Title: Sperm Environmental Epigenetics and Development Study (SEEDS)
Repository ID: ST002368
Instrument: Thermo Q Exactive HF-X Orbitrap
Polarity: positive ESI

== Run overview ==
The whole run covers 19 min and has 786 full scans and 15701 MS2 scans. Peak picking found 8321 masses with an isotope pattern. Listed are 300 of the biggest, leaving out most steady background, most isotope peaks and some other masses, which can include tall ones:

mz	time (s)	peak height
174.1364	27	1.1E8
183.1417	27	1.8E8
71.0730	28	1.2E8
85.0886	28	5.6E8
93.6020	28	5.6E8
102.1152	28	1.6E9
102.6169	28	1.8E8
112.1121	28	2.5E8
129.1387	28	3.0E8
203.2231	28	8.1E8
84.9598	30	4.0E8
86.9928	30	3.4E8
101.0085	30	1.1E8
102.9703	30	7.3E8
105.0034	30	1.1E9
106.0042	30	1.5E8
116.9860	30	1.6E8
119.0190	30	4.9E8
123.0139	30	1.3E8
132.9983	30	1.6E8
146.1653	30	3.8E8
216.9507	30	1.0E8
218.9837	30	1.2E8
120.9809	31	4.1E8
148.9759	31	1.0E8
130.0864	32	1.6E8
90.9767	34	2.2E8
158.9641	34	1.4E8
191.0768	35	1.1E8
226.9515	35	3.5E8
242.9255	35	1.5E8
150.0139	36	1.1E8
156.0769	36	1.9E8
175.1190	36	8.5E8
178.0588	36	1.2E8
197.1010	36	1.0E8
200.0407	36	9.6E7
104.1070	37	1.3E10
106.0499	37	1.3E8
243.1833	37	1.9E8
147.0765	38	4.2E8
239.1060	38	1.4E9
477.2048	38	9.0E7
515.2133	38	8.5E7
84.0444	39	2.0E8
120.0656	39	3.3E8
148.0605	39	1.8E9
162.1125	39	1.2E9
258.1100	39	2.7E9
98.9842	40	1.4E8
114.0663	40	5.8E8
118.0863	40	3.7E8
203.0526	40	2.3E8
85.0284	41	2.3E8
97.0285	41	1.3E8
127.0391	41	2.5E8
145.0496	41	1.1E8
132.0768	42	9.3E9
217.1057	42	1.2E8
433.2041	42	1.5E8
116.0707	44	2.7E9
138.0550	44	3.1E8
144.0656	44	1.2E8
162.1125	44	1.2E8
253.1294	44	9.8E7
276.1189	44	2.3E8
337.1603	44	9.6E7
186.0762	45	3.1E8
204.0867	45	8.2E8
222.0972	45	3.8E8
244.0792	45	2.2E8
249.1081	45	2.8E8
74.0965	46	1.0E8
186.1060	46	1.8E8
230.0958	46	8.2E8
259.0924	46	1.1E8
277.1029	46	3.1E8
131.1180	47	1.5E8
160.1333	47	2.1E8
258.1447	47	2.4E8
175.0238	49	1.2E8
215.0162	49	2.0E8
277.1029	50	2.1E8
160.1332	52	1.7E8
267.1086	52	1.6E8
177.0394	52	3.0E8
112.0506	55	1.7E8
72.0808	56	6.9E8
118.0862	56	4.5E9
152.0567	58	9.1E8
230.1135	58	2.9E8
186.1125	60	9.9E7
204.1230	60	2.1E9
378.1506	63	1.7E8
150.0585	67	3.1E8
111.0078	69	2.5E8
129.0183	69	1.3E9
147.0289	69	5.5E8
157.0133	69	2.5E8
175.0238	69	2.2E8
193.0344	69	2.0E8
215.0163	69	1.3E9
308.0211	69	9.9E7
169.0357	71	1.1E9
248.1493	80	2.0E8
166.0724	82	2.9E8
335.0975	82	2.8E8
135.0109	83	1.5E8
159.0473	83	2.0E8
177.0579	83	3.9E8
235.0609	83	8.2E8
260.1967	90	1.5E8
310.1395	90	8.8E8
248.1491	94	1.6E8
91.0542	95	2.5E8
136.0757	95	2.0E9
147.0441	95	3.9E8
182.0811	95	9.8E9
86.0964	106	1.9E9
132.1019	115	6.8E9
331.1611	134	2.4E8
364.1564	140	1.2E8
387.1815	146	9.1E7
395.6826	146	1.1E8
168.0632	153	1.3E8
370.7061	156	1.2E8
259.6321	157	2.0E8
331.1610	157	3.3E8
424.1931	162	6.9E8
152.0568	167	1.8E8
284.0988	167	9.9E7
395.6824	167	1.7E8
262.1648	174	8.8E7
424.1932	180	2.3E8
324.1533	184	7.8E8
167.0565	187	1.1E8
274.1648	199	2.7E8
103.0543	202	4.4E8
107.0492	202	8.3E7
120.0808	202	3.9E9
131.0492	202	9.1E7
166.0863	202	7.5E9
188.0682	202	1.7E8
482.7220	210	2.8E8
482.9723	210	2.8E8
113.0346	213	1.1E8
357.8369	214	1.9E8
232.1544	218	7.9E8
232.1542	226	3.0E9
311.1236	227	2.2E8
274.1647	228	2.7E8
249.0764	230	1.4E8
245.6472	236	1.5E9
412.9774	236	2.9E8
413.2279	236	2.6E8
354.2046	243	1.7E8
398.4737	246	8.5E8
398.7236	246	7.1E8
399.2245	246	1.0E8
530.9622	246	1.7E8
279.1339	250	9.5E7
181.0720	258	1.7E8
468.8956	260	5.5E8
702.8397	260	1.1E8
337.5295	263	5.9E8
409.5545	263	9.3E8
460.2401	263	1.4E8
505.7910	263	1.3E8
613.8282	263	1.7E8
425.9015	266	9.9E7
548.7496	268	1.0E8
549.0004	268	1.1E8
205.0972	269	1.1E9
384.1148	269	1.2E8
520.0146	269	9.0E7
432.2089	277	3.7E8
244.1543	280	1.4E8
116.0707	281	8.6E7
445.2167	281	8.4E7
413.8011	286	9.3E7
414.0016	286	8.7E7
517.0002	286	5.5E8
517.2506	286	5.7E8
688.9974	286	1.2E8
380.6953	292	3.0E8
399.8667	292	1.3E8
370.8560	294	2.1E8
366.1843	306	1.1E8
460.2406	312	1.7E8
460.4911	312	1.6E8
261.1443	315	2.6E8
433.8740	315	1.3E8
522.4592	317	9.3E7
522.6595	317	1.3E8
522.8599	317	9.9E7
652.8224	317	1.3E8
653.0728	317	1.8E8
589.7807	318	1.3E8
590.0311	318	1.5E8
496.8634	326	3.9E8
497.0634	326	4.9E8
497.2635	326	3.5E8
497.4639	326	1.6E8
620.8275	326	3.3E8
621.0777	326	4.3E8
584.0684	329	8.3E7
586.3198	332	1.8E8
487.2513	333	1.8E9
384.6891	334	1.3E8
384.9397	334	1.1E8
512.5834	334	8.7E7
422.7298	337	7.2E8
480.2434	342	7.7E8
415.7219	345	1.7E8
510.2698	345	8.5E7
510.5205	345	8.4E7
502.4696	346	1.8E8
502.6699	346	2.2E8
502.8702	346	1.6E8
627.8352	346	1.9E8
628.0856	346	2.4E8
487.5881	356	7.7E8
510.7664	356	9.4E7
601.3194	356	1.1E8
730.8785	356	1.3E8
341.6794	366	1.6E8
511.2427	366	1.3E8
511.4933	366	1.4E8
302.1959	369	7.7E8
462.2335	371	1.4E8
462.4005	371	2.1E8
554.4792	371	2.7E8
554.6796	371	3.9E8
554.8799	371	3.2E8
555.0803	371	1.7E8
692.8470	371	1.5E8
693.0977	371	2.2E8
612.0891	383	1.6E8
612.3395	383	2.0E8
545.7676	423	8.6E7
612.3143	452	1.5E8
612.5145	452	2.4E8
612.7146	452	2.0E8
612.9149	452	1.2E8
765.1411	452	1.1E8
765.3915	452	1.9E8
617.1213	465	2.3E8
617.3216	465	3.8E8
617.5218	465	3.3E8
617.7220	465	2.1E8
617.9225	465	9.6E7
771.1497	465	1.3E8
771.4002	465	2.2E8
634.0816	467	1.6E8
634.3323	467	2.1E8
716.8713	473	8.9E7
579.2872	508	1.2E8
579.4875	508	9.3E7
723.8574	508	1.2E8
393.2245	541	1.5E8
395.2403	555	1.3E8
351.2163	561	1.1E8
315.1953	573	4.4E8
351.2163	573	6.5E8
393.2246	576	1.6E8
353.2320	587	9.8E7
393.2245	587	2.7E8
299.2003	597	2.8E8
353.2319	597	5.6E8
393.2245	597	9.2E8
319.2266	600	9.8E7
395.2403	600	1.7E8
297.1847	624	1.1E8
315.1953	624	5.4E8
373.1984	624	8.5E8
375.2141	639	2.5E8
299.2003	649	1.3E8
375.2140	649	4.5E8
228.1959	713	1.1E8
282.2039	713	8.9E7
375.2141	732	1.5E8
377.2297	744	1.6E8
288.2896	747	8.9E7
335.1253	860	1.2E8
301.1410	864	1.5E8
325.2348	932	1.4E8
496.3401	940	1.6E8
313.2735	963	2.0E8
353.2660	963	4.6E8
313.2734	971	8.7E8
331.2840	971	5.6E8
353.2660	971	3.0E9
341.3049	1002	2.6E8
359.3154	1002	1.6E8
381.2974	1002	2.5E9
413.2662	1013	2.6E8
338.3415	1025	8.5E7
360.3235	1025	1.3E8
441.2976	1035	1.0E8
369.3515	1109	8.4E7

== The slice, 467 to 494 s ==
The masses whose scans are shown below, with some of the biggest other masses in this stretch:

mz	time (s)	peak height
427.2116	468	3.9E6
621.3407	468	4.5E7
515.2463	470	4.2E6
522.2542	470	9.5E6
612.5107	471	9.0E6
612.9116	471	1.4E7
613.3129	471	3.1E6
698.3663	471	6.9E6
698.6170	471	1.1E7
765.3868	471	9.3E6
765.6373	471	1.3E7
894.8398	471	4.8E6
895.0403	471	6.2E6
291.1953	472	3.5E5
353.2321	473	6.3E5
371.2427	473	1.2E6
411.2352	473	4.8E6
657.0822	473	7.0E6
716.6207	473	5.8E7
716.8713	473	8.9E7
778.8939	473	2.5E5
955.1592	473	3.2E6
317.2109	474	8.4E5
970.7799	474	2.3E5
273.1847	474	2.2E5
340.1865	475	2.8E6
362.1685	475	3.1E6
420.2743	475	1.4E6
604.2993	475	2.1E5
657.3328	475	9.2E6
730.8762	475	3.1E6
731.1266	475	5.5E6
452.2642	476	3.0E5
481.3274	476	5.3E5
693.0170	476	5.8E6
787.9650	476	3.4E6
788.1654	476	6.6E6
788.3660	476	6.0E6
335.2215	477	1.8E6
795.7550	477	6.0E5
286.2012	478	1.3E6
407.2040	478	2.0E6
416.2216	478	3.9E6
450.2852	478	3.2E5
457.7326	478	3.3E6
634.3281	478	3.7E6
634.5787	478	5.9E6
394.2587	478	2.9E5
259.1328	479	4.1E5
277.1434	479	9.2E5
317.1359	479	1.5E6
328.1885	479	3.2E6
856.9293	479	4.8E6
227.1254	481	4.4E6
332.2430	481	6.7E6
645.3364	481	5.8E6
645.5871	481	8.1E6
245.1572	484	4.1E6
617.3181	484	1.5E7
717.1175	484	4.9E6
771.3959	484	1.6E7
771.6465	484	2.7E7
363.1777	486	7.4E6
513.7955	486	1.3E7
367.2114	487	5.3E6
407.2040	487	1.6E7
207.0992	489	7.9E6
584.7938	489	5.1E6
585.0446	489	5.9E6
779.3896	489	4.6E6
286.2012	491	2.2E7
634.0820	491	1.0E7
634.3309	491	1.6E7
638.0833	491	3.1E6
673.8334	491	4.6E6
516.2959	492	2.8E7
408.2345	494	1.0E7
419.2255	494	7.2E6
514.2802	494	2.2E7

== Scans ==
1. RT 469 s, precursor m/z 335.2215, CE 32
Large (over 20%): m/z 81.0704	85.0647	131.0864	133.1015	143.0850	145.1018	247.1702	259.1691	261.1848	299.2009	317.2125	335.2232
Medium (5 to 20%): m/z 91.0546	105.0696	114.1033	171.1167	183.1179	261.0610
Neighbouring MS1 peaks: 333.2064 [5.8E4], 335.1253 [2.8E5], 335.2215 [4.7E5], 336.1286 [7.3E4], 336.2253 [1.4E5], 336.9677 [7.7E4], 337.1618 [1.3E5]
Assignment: The ion is C20H31O4+.

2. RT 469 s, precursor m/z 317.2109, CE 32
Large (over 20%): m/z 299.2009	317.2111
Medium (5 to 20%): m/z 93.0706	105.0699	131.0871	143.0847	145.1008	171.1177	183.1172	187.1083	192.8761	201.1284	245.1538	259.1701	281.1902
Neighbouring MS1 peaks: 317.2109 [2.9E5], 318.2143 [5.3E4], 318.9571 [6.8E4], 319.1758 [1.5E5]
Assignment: The ion is C20H29O3+.

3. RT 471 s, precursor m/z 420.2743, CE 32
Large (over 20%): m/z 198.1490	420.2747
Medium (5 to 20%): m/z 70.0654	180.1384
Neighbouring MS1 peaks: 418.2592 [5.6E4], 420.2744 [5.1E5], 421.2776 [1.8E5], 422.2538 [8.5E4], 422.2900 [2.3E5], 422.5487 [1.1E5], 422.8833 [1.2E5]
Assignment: Ion formula probably C24H38NO5+.

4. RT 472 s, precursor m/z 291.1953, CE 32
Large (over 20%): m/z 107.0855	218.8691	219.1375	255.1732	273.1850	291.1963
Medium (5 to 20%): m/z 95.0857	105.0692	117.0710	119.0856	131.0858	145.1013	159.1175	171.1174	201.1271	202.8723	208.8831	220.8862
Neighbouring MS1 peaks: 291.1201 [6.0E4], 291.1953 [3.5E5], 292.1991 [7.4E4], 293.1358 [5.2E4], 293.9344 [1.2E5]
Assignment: Peaks explained: 273.1850 C18H25O2+, 219.1375 C14H19O2+, 107.0855 C8H11+. The ion is C18H27O3+.

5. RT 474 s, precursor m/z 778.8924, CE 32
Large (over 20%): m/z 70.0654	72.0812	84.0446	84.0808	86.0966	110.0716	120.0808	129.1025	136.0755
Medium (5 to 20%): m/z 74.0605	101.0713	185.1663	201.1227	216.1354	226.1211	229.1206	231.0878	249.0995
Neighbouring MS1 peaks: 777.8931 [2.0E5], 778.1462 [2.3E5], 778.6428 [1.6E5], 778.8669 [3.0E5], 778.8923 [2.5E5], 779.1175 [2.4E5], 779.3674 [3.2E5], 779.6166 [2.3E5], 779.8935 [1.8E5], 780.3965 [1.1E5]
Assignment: By mass alone: 129.1025 C6H13N2O+, 120.0808 C8H10N+, 110.0716 C5H8N3+, 86.0966 C5H12N+, 84.0808 C5H10N+. Often a marker: 120.0808 (phenylalanine immonium), 110.0716 (histidine immonium), 86.0966 (leucine or isoleucine immonium); isomers are possible. No formula scored well. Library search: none. The spectrum may be mixed.

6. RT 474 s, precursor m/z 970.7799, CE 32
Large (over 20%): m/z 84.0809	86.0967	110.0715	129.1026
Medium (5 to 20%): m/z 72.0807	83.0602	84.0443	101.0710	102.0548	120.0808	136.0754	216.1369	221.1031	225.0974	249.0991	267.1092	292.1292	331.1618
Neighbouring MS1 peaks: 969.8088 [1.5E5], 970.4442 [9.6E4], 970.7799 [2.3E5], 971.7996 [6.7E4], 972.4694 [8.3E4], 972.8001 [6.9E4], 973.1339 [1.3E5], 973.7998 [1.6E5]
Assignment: By mass alone: 129.1026 C6H13N2O+, 110.0715 C5H8N3+, 86.0967 C5H12N+, 84.0809 C5H10N+, 84.0443 C4H6NO+. Often a marker: 110.0715 (histidine immonium), 86.0967 (leucine or isoleucine immonium), 84.0809 (lysine or pipecolate immonium); isomers are possible. No formula scored well. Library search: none.

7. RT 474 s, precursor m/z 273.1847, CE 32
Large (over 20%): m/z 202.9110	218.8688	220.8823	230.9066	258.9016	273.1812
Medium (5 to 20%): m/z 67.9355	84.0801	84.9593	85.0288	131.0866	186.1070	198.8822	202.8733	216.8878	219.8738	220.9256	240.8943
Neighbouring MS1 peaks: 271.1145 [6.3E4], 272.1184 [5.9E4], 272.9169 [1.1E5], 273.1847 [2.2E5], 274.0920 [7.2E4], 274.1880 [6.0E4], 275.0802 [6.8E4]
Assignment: The ion is C18H25O2+. Another ion of the same compound would help confirm this. Some main peaks are unassigned, so the spectrum may be mixed.

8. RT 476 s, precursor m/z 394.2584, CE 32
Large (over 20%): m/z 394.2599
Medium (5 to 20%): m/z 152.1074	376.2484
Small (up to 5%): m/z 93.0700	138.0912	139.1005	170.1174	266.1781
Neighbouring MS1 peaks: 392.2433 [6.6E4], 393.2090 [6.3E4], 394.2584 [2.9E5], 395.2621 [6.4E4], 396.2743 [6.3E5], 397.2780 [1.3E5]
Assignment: Ion formula probably C22H36NO5+.

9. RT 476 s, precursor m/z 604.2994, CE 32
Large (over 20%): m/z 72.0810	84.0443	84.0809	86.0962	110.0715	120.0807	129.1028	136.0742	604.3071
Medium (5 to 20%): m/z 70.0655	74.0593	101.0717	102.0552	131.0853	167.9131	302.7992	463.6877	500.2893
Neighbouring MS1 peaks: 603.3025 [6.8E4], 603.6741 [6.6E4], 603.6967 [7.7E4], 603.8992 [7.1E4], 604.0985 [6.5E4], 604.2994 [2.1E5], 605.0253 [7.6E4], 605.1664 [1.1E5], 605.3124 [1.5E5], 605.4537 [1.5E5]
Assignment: By mass alone: 129.1028 C6H13N2O+, 120.0807 C8H10N+, 110.0715 C5H8N3+, 86.0962 C5H12N+, 84.0443 C4H6NO+. Often a marker: 120.0807 (phenylalanine immonium), 110.0715 (histidine immonium), 86.0962 (leucine or isoleucine immonium); isomers are possible. No formula scored well. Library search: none. The spectrum may be mixed.

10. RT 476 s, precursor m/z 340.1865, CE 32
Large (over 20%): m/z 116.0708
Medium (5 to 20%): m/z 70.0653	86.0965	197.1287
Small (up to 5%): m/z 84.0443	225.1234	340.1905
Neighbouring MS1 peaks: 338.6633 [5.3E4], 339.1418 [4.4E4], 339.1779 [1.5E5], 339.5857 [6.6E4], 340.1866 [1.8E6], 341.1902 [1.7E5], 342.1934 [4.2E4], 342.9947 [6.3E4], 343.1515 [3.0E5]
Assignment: Fragment formulas: 197.1287 C10H17N2O2+, 116.0708 C5H10NO2+. [M+H]+ of C16H25N3O5; a weak lead is CCC(C)C(NC(=O)C1CCC(=O)N1)C(=O)N1CCCC1C(=O)O or something close to it.

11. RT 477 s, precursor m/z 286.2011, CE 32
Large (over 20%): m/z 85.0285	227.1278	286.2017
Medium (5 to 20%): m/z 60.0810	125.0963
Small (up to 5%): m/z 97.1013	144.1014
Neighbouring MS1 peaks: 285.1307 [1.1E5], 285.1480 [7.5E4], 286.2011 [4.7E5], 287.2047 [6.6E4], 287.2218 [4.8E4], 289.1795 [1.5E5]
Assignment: The ion is C15H28NO4+. Likely class: Fatty Acyls.

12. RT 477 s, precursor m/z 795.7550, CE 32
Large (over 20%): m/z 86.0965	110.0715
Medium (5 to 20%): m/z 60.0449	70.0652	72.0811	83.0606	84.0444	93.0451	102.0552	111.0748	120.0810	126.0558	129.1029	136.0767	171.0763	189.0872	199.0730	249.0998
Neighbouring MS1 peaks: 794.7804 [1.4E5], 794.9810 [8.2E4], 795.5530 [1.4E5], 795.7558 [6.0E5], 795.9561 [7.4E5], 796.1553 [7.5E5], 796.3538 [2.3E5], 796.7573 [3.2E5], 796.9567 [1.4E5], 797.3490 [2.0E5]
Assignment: By mass alone: 110.0715 C5H8N3+, 102.0552 C4H8NO2+, 86.0965 C5H12N+, 84.0444 C4H6NO+, 70.0652 C4H8N+. Often a marker: 110.0715 (histidine immonium), 86.0965 (leucine or isoleucine immonium), 84.0444 (glutamate or glutamine fragment); isomers are possible. No formula scored well. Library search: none. The spectrum may be mixed.

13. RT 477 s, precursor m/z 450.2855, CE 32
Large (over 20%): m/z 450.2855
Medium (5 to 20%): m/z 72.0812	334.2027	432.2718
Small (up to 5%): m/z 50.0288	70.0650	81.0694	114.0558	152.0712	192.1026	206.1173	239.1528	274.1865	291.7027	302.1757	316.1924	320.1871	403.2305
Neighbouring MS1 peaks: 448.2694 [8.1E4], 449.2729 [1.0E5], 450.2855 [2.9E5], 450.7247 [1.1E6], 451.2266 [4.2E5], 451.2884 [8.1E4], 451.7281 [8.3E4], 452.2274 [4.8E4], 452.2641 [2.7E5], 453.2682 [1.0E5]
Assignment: Peaks explained: 334.2027 C19H28NO4+, 320.1871 C18H26NO4+, 72.0812 C4H10N+. Ion formula probably C25H40NO6+. The spectrum may be mixed.
Chance of each structure for C25H39NO6 [M+H]+: Erythrophleguine, COC(=O)C1(C)CCCC2(C)C3CCC(=CC(=O)OCCN(C)C)C(C)C3C(=O)C(O)C12 (13%) | COC(=O)C1(C)C(O)CCC2(C)C3CCC(=CC(=O)OCCN(C)C)C(C)C3C(=O)CC21 (5%) | none of these (82%)

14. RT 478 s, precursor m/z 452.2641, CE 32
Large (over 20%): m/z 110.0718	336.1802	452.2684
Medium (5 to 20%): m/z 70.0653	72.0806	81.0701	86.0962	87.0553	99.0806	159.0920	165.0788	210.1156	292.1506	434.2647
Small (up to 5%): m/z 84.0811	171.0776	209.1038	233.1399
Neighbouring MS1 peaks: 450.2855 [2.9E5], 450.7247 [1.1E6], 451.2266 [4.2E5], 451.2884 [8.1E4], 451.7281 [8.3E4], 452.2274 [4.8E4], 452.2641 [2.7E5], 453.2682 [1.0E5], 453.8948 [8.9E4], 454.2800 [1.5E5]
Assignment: By mass alone: 159.0920 C10H11N2+, 99.0806 C6H11O+, 87.0553 C3H7N2O+, 86.0962 C5H12N+, 81.0701 C6H9+. Often a marker: 159.0920 (tryptophan immonium), 86.0962 (leucine or isoleucine immonium); isomers are possible. No formula scored well. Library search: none.

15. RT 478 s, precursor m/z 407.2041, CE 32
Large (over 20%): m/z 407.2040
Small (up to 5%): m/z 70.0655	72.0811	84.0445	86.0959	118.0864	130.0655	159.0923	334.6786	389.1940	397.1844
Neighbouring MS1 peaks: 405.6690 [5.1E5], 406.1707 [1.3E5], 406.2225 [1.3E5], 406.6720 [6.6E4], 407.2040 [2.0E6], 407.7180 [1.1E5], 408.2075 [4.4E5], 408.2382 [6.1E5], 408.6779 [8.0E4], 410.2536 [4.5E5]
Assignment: Losses from the precursor: H2O to 389.1940. Ranked ion formulas (unconfirmed): C18H27N6O5+, score 0.60. The first would be C18H26N6O5 as [M+H]+. Assuming C18H27N6O5+: fragments: 389.1940 C18H25N6O4+, 159.0923 C10H11N2+, 130.0655 C9H8N+, 118.0864 C5H12NO2+, 86.0959 C5H12N+, 72.0811 C4H10N+. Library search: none.

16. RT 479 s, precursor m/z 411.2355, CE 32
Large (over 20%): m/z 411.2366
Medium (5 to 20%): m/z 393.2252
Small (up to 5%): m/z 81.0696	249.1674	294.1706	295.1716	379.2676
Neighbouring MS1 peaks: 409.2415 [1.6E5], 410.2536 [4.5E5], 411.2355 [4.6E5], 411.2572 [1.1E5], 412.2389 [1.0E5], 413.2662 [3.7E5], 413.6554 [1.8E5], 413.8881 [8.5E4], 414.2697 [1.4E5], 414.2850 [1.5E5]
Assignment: Losses from the precursor: H2O to 393.2252. Likely formula C20H36O7 ([M+Na]+, ion C20H36NaO7+).

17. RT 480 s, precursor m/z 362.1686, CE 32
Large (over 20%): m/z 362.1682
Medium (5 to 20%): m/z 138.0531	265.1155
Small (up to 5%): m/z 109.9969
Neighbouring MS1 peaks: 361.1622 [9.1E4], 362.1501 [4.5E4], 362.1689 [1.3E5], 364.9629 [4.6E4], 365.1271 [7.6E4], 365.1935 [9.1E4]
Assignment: Elutes with scan 10, and together they fit one molecule, C16H25N3O5, as [M+H]+ there and [M+Na]+ here. The ion is then C16H25N3NaO5+.

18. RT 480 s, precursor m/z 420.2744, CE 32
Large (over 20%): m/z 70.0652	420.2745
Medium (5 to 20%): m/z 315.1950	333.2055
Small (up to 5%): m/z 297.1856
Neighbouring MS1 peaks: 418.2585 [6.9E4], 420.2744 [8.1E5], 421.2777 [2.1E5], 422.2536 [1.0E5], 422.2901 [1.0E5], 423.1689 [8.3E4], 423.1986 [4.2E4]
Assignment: Fragment formulas: 315.1950 C20H27O3+, 70.0652 C4H8N+. Ion formula probably C24H38NO5+.

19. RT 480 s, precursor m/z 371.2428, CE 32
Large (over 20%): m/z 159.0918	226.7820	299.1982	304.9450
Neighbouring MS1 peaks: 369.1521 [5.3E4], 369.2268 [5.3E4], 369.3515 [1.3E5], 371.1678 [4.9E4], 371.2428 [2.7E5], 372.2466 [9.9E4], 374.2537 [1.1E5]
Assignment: The ion is C20H35O6+. A better scan would help confirm this.

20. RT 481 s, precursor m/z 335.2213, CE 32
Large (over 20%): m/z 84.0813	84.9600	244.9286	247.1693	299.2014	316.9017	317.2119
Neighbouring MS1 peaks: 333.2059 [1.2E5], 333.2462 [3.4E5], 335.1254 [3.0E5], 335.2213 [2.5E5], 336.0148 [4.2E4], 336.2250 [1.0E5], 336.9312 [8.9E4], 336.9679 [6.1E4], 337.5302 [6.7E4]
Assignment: Losses from the precursor: H2O to 317.2119, 2 H2O to 299.2014. By mass alone: 84.0813 C5H10N+. Often a marker: 84.0813 (lysine or pipecolate immonium); isomers are possible. No formula scored well. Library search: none. The spectrum may be mixed.

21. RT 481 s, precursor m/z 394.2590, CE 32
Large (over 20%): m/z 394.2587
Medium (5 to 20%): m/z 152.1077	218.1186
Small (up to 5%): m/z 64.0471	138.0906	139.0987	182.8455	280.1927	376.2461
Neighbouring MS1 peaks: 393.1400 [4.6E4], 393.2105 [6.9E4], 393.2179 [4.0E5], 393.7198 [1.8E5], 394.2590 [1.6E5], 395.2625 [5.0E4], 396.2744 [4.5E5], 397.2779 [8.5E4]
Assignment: Assigned ions: 218.1186 C13H16NO2+, 152.1077 C9H14NO+. Ion formula probably C22H36NO5+. The spectrum may be mixed.
Chance of each structure for C22H35NO5 [M+H]+: CCN1CC2(C)CCC(O)C34C1C(C(O)C23)C12CC(CCC14)C(O)(CO)C2O (20%) | none of these (80%)

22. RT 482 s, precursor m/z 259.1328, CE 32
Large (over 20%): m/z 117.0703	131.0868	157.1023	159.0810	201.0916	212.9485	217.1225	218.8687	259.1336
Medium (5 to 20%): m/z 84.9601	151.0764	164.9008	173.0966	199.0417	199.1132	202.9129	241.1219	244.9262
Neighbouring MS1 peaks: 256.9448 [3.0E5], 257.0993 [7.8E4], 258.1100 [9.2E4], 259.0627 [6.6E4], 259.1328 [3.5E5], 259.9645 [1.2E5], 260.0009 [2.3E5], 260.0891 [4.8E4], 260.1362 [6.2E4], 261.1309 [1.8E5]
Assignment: Losses from the precursor: H2O to 241.1219, C2H2O to 217.1225. The ion is C16H19O3+. Another ion of the same compound would help confirm this.

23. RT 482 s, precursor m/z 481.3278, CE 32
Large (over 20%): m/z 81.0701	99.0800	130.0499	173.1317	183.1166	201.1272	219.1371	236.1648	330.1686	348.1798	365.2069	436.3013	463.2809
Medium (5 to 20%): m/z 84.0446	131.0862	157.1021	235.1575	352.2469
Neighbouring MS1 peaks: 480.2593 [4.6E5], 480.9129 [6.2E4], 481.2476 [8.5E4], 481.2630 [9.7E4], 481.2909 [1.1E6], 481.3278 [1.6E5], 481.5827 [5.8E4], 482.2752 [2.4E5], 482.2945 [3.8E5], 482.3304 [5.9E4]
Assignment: Ion formula probably C26H45N2O6+. A better scan would help confirm this. The spectrum may be mixed.

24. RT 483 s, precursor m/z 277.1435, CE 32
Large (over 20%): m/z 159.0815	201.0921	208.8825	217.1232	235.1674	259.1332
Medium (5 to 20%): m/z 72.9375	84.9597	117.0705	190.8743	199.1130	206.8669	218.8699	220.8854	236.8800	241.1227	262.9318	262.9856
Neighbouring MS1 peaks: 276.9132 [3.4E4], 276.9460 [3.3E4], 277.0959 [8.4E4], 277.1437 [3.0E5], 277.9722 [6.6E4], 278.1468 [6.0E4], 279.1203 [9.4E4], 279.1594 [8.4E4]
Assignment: Losses from the precursor: H2O to 259.1332, 2 H2O to 241.1227, C2H4O2 to 217.1232. Ion formula probably C16H21O4+. Another ion of the same compound would help confirm this.

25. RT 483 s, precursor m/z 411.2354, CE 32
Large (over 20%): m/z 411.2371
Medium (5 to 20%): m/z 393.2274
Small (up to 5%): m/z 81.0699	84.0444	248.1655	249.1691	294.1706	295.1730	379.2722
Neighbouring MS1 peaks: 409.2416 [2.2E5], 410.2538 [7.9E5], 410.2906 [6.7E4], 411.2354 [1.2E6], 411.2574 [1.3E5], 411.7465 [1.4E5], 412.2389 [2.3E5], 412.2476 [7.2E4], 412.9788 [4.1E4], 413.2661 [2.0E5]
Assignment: Ion formula probably C20H36NaO7+. A better scan would help confirm this.

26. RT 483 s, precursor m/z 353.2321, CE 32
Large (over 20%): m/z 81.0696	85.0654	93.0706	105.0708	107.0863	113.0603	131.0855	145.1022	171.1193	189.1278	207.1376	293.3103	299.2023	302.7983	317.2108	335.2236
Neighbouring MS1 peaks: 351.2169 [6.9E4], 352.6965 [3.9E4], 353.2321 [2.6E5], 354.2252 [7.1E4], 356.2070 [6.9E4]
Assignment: Peaks explained: 113.0603 C6H9O2+, 85.0654 C5H9O+. The ion is C20H33O5+.

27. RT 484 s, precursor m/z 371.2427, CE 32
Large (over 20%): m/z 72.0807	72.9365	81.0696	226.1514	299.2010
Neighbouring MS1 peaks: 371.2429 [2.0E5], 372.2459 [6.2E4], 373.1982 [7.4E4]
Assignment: The ion is C20H35O6+. A better scan would help confirm this.

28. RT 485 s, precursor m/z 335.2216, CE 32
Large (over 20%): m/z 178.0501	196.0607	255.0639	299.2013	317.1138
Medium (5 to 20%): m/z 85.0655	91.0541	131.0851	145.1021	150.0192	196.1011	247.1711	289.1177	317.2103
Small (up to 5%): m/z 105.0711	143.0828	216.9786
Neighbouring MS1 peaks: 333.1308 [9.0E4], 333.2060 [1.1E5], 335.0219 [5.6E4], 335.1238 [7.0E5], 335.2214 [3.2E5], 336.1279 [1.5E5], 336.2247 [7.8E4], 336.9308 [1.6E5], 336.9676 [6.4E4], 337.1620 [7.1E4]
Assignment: The ion is C20H31O4+. The spectrum may be mixed.

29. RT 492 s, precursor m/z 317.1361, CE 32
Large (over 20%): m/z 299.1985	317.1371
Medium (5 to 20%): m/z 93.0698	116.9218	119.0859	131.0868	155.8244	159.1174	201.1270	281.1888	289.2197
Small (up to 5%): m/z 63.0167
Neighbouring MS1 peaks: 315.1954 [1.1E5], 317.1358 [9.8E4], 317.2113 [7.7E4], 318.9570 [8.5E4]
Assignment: Ion formula probably C16H22NaO5+. A better scan would help confirm this.

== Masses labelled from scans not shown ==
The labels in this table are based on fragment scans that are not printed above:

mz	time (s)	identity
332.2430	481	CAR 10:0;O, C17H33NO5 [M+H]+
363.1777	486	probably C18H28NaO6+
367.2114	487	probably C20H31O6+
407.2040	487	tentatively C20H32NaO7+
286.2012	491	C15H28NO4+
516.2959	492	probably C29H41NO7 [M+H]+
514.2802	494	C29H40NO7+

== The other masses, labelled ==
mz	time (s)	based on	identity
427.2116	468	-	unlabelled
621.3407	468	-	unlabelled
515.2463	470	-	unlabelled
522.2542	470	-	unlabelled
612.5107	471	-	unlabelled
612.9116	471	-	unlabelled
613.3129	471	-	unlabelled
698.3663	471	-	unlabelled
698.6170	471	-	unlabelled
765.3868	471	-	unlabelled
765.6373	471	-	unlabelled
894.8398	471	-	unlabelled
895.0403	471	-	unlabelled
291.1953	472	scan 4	C18H27O3+
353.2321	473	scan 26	C20H33O5+
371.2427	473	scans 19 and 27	probably C20H35O6+
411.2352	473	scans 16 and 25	probably C20H36O7 [M+Na]+
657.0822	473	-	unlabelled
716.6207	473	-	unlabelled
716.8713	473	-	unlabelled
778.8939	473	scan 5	unlabelled
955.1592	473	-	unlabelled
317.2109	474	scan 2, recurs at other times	C20H29O3+ (perhaps background, or a peak's tail)
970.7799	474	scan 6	unlabelled
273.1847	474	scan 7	probably C18H25O2+ (the spectrum may be mixed)
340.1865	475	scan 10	tentatively CCC(C)C(NC(=O)C1CCC(=O)N1)C(=O)N1CCCC1C(=O)O or an isomer, C16H25N3O5 [M+H]+
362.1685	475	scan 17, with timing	probably [M+Na]+ of the molecule that gives 340.1865 (tentatively CCC(C)C(NC(=O)C1CCC(=O)N1)C(=O)N1CCCC1C(=O)O or an isomer)
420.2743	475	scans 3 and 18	tentatively C24H38NO5+
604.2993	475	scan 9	unlabelled
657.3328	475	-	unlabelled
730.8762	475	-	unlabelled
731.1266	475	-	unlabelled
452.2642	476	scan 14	unlabelled
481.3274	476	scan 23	tentatively C26H45N2O6+ (the spectrum may be mixed)
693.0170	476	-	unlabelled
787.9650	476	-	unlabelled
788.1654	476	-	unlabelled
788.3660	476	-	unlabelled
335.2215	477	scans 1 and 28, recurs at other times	C20H31O4+ (perhaps background, or a peak's tail)
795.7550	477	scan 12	unlabelled
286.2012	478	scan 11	C15H28NO4+
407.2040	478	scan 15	unlabelled
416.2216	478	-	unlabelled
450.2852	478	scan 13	tentatively C25H40NO6+ (the spectrum may be mixed)
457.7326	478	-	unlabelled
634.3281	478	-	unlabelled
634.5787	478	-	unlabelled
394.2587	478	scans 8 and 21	tentatively C22H36NO5+
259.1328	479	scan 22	probably C16H19O3+
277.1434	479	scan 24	tentatively C16H21O4+
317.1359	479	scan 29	tentatively C16H22NaO5+
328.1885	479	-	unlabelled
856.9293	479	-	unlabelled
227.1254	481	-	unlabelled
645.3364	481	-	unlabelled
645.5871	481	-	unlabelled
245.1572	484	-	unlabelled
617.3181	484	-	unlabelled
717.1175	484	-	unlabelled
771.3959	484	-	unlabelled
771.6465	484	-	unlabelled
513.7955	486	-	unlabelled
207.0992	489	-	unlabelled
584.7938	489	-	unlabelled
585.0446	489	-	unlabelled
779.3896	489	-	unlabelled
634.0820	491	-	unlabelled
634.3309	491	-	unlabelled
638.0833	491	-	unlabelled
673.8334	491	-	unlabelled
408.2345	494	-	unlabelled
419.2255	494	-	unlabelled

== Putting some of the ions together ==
- At 475 s, 2 masses probably come from one molecule, tentatively CCC(C)C(NC(=O)C1CCC(=O)N1)C(=O)N1CCCC1C(=O)O or an isomer (C16H25N3O5): 340.1865 [M+H]+ and 362.1685 [M+Na]+.